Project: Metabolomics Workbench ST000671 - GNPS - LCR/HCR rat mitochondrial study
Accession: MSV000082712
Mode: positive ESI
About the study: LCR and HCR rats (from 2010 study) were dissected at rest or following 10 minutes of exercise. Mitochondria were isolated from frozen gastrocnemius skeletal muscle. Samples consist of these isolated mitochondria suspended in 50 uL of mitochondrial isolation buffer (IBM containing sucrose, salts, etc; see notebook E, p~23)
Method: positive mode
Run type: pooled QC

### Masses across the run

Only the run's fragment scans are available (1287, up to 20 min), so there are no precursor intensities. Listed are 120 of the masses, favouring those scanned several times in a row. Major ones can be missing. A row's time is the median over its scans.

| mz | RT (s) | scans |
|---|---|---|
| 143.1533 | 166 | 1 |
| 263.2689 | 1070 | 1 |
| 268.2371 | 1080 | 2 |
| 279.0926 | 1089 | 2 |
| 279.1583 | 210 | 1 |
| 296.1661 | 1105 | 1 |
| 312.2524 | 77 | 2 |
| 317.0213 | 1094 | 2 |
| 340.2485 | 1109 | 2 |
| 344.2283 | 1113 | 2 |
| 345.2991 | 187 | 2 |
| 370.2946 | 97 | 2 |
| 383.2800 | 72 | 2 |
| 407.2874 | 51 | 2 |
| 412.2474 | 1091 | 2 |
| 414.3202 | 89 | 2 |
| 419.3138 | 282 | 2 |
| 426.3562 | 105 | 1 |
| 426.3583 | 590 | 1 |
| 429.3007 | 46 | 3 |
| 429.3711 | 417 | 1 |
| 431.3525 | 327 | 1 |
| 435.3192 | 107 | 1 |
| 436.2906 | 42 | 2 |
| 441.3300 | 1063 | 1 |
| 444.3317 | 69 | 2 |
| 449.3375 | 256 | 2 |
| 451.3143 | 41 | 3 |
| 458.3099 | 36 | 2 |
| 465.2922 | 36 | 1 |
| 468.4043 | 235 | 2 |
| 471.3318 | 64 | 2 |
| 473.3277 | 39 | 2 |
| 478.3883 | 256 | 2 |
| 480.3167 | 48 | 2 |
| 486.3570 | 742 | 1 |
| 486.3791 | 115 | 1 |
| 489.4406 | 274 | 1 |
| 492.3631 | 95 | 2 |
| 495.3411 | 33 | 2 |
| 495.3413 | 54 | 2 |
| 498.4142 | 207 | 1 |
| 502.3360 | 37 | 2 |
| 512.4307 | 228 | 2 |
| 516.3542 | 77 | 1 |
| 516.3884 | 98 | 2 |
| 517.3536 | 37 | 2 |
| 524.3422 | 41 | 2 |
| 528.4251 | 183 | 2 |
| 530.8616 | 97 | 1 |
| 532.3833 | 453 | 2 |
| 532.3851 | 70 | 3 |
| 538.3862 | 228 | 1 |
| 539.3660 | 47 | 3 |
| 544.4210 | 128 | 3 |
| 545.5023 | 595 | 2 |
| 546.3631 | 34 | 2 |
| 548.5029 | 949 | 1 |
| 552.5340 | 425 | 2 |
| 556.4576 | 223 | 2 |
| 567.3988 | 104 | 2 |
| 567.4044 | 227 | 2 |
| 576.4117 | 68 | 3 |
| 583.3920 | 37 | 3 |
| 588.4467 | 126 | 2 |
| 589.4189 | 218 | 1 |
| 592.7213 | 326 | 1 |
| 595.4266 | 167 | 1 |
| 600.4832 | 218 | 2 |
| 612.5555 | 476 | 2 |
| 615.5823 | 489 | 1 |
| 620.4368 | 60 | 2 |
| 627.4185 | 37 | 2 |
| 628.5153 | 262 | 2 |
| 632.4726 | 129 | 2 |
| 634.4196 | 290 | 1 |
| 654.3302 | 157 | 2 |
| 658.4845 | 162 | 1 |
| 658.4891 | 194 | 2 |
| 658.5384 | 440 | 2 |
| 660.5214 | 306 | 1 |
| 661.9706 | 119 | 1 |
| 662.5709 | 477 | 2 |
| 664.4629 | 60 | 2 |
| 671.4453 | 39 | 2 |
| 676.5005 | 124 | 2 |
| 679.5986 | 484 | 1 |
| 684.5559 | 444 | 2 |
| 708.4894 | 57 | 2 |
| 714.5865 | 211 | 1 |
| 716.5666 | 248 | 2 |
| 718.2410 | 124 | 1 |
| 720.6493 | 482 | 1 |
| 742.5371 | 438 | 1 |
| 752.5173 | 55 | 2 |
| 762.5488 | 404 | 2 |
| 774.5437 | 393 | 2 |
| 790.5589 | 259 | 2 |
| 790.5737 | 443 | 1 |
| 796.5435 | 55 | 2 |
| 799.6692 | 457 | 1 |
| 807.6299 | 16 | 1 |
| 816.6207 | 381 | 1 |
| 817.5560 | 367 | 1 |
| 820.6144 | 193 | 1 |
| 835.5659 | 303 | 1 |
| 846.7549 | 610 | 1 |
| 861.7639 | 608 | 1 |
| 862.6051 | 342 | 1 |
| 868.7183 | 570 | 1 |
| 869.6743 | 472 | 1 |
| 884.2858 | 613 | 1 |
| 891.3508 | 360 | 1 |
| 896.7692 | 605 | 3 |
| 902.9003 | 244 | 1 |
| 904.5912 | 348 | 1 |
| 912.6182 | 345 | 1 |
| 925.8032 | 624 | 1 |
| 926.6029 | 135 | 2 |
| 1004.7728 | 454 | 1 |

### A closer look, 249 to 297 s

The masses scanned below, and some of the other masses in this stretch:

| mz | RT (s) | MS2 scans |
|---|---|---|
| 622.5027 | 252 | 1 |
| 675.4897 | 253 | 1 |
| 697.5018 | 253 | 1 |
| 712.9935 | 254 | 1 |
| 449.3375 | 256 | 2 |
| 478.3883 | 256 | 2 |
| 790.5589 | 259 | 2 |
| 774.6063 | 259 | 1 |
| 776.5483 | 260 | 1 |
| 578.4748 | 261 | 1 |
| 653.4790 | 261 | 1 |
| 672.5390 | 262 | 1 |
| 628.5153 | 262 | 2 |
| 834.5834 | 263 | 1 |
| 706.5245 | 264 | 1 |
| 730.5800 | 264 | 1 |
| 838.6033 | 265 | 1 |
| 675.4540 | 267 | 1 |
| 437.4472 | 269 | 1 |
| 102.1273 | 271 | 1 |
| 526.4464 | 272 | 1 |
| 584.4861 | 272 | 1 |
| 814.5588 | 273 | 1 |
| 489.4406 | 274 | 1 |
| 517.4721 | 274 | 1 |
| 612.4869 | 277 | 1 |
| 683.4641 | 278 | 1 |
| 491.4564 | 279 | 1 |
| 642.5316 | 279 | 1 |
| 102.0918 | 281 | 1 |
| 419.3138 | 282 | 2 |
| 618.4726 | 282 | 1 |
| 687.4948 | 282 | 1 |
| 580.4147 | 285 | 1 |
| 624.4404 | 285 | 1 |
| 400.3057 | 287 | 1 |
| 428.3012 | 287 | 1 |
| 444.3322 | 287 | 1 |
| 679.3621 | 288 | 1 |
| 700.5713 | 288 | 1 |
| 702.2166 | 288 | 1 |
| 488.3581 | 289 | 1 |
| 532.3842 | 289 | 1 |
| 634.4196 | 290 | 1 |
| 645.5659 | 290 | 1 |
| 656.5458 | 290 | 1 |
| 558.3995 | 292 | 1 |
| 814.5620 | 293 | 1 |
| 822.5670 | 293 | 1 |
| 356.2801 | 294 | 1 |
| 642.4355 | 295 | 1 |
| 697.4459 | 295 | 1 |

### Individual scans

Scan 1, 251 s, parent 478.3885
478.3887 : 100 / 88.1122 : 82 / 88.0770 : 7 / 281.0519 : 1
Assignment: Ion formula probably C29H52NO4+. (p = 0.87)

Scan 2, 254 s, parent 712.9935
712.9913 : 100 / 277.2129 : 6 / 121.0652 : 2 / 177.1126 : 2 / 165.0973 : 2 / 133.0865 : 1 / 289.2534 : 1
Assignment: Small ions: 133.0865 C6H13O3+, 121.0652 C8H9O+.

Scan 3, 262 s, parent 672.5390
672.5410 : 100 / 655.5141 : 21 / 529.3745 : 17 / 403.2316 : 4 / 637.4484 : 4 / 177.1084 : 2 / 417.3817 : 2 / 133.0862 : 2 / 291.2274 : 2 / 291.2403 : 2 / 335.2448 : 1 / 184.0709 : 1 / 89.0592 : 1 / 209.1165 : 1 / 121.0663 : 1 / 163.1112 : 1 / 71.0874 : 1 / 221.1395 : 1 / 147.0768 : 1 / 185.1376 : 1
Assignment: Losses from the precursor: NH3 to 655.5141. Ion formula probably C38H74NO8+. The call may need more than this one scan. (p = 0.58).
Candidates for C38H70O8 [M+NH4]+, with the chance of each:
- 12% CCCCCCCCCCCCCCCCCCc1ccc(OCCOCCOCCOCCOCCOCCOCCO)cc1
- 88% none of these

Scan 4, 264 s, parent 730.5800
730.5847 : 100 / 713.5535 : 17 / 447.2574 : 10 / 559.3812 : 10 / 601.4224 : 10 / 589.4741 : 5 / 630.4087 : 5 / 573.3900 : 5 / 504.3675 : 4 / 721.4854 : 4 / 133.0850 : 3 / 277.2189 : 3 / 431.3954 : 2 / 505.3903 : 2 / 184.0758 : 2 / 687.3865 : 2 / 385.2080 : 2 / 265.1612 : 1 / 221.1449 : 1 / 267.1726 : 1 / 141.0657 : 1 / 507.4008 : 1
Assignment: Losses from the precursor: NH3 to 713.5535. Small ions: 141.0657 C6H9N2O2+.

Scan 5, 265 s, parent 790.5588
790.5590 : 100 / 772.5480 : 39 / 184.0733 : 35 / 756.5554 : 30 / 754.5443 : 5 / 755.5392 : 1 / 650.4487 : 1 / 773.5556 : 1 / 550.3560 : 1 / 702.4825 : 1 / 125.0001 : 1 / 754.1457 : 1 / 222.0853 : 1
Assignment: Losses from the precursor: H2O to 772.5480. Peaks explained: 772.5480 C42H79NO9P+, 184.0733 C5H15NO4P+. Ion formula probably C42H81NO10P+. (p = 0.69)

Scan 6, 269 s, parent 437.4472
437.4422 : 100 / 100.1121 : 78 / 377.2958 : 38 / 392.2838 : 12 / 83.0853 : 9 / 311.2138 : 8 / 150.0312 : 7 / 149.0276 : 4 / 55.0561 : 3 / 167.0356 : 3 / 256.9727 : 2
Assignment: Small ions: 100.1121 C6H14N+, 83.0853 C6H11+.

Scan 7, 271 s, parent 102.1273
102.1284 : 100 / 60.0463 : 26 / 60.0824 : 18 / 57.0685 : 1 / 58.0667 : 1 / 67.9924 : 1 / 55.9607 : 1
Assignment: Ion formula probably C6H16N+.

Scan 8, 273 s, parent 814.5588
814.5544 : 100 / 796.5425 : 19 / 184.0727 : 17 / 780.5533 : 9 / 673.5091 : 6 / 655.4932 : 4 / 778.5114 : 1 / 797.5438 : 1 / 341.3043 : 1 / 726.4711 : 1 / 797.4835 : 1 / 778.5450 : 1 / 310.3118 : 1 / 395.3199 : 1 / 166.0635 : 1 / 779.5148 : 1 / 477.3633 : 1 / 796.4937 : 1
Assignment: Ion formula probably C44H81NO10P+.

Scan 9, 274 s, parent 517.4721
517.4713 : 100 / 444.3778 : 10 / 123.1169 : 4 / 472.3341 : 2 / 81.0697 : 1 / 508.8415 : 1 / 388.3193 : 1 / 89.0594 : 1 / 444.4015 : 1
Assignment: Small ions: 123.1169 C9H15+, 89.0594 C4H9O2+, 81.0697 C6H9+.

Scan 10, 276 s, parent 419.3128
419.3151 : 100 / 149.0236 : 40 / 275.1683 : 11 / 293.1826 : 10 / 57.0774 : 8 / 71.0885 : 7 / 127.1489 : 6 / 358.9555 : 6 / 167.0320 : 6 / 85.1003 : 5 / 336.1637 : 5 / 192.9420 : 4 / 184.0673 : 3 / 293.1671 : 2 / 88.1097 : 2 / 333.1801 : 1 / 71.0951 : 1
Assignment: Ion formula probably C26H43O4+. A better scan would help confirm this.

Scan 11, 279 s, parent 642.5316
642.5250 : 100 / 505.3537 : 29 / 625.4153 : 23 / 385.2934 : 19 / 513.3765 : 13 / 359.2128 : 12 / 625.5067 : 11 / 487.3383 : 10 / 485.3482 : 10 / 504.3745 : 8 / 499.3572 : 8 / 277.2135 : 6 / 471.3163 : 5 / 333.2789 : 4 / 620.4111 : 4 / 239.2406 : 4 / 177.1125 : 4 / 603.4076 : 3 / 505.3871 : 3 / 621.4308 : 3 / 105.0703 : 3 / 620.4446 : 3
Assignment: Losses from the precursor: NH3 to 625.5067. Small ions: 105.0703 C8H9+.

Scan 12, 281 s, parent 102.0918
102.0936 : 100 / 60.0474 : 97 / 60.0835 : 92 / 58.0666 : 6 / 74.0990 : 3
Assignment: Ion formula probably C5H12NO+.

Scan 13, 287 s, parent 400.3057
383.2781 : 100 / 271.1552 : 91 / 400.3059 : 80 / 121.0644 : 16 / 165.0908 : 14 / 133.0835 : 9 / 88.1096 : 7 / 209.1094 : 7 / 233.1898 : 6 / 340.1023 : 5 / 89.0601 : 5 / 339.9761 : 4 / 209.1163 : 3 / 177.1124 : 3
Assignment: Ion formula C22H42NO5+; adduct and structure open. (p = 1.00) Class: Benzene and substituted derivatives.

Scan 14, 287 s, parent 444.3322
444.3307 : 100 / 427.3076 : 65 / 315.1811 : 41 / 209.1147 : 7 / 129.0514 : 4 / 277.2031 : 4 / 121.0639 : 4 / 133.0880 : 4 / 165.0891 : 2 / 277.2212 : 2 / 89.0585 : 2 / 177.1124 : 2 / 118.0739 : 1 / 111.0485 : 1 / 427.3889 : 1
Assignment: Losses from the precursor: NH3 to 427.3076. Assigned product ions: 427.3076 C24H43O6+, 315.1811 C16H27O6+. [M+NH4]+ of C24H42O6; a weak lead is CC(C)(C)CC(C)(C)c1ccc(OCCOCCOCCOCCOCCO)cc1 or something close to it. (p = 0.52). Class: Benzene and substituted derivatives.
Candidates for C24H42O6 [M+NH4]+, with the chance of each:
- 45% CC(C)(C)CC(C)(C)c1ccc(OCCOCCOCCOCCOCCO)cc1
- 55% none of these

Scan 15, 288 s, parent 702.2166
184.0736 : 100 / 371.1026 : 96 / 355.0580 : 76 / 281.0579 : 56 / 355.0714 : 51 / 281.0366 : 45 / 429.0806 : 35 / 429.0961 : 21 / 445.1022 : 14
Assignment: Likely siloxane background ion. A better scan would help confirm this. (p = 0.93)

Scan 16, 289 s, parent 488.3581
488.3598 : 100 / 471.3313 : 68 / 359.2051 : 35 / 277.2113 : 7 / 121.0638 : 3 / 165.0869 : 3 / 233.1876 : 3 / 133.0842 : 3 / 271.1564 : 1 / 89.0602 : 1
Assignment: Losses from the precursor: NH3 to 471.3313. Assigned product ions: 471.3313 C26H47O7+, 359.2051 C18H31O7+. [M+NH4]+ of C26H46O7; a weak lead is CC(C)(C)CC(C)(C)c1ccc(OCCOCCOCCOCCOCCOCCO)cc1 or something close to it. (p = 0.53). Class: Benzene and substituted derivatives.
Candidates for C26H46O7 [M+NH4]+, with the chance of each:
- 46% CC(C)(C)CC(C)(C)c1ccc(OCCOCCOCCOCCOCCOCCO)cc1
- 54% none of these

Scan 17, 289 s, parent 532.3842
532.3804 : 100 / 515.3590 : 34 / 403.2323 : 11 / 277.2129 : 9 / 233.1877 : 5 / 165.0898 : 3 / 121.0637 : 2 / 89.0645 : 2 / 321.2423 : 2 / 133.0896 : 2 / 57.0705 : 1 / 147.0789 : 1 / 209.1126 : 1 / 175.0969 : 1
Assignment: Losses from the precursor: NH3 to 515.3590.

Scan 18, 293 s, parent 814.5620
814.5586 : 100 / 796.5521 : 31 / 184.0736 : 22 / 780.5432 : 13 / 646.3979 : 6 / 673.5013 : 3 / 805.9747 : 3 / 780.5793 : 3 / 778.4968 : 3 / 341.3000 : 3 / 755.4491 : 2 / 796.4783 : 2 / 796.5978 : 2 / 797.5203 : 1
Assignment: Losses from the precursor: H2O to 796.5521. C44H81NO10P+; most likely C44H80NO10P as [M+H]+. No structure assigned. (p = 0.78) Class: Glycerophospholipids. A better scan would help confirm this.

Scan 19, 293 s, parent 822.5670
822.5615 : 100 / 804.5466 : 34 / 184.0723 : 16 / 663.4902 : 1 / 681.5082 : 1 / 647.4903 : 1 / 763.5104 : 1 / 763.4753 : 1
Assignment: Ion formula probably C46H81NO9P+.

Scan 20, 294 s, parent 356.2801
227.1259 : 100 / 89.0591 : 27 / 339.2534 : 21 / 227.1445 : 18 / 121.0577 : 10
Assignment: Losses from the precursor: NH3 to 339.2534. Ion formula probably C20H38NO4+.

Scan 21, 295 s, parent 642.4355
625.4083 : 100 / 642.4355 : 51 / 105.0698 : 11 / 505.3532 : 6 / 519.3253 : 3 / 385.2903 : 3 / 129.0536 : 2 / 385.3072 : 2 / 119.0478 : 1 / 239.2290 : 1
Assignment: Losses from the precursor: NH3 to 625.4083. Assigned product ions: 625.4083 C38H57O7+, 505.3532 C30H49O6+, 105.0698 C8H9+. Ion formula probably C38H60NO7+. (p = 0.51).
Candidates for C38H56O7 [M+NH4]+, with the chance of each:
- 10% CCCCCCCCCCCCCCCC(=O)OCC(O)C1OC(c2ccc(C)cc2)OC2COC(c3ccc(C)cc3)OC21 (in silico)
- 90% none of these

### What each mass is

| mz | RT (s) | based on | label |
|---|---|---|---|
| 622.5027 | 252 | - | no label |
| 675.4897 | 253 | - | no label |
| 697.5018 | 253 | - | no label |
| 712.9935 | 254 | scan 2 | no label |
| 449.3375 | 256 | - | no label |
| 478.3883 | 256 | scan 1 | tentatively C29H52NO4+ |
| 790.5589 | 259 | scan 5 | tentatively C42H81NO10P+ |
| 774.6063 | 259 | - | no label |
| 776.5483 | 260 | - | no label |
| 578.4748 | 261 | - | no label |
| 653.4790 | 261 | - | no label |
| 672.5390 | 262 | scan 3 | tentatively C38H74NO8+ |
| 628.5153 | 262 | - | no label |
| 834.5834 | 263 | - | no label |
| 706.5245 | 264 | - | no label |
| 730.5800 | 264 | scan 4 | no label |
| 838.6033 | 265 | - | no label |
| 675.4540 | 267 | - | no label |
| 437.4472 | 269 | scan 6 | no label |
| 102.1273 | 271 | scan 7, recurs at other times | tentatively C6H16N+ (perhaps background, or a peak's tail) |
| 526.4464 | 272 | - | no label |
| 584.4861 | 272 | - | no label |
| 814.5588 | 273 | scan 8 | tentatively C44H81NO10P+ |
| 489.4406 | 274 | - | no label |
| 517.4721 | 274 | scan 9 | no label |
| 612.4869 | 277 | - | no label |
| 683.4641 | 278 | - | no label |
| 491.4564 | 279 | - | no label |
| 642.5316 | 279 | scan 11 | no label |
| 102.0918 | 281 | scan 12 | tentatively C5H12NO+ |
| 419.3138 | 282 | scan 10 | tentatively C26H43O4+ |
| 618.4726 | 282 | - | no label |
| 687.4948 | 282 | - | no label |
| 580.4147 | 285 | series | likely a PEG-type polymer or detergent, one of a series 44.026 Da apart in neutral mass |
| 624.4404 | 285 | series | likely a PEG-type polymer or detergent, one of a series 44.026 Da apart in neutral mass |
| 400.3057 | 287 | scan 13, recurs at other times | C22H42NO5+ (perhaps background, or a peak's tail) |
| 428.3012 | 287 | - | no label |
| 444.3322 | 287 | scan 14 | tentatively CC(C)(C)CC(C)(C)c1ccc(OCCOCCOCCOCCOCCO)cc1 or an isomer, C24H42O6 [M+NH4]+, usually a lab contaminant |
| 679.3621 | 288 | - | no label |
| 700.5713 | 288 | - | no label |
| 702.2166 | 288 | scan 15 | probably a siloxane background ion |
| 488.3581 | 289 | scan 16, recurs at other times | tentatively CC(C)(C)CC(C)(C)c1ccc(OCCOCCOCCOCCOCCOCCO)cc1 or an isomer, C26H46O7 [M+NH4]+, usually a lab contaminant (perhaps background, or a peak's tail) |
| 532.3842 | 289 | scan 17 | no label |
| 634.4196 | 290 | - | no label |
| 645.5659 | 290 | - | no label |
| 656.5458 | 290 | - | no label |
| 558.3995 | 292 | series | likely a PEG-type polymer or detergent, one of a series 44.026 Da apart in neutral mass |
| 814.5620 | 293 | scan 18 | probably C44H80NO10P [M+H]+ |
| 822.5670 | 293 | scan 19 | tentatively C46H81NO9P+ |
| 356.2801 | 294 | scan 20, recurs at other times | tentatively C20H38NO4+ (perhaps background, or a peak's tail) |
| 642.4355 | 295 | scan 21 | tentatively C38H60NO7+ |
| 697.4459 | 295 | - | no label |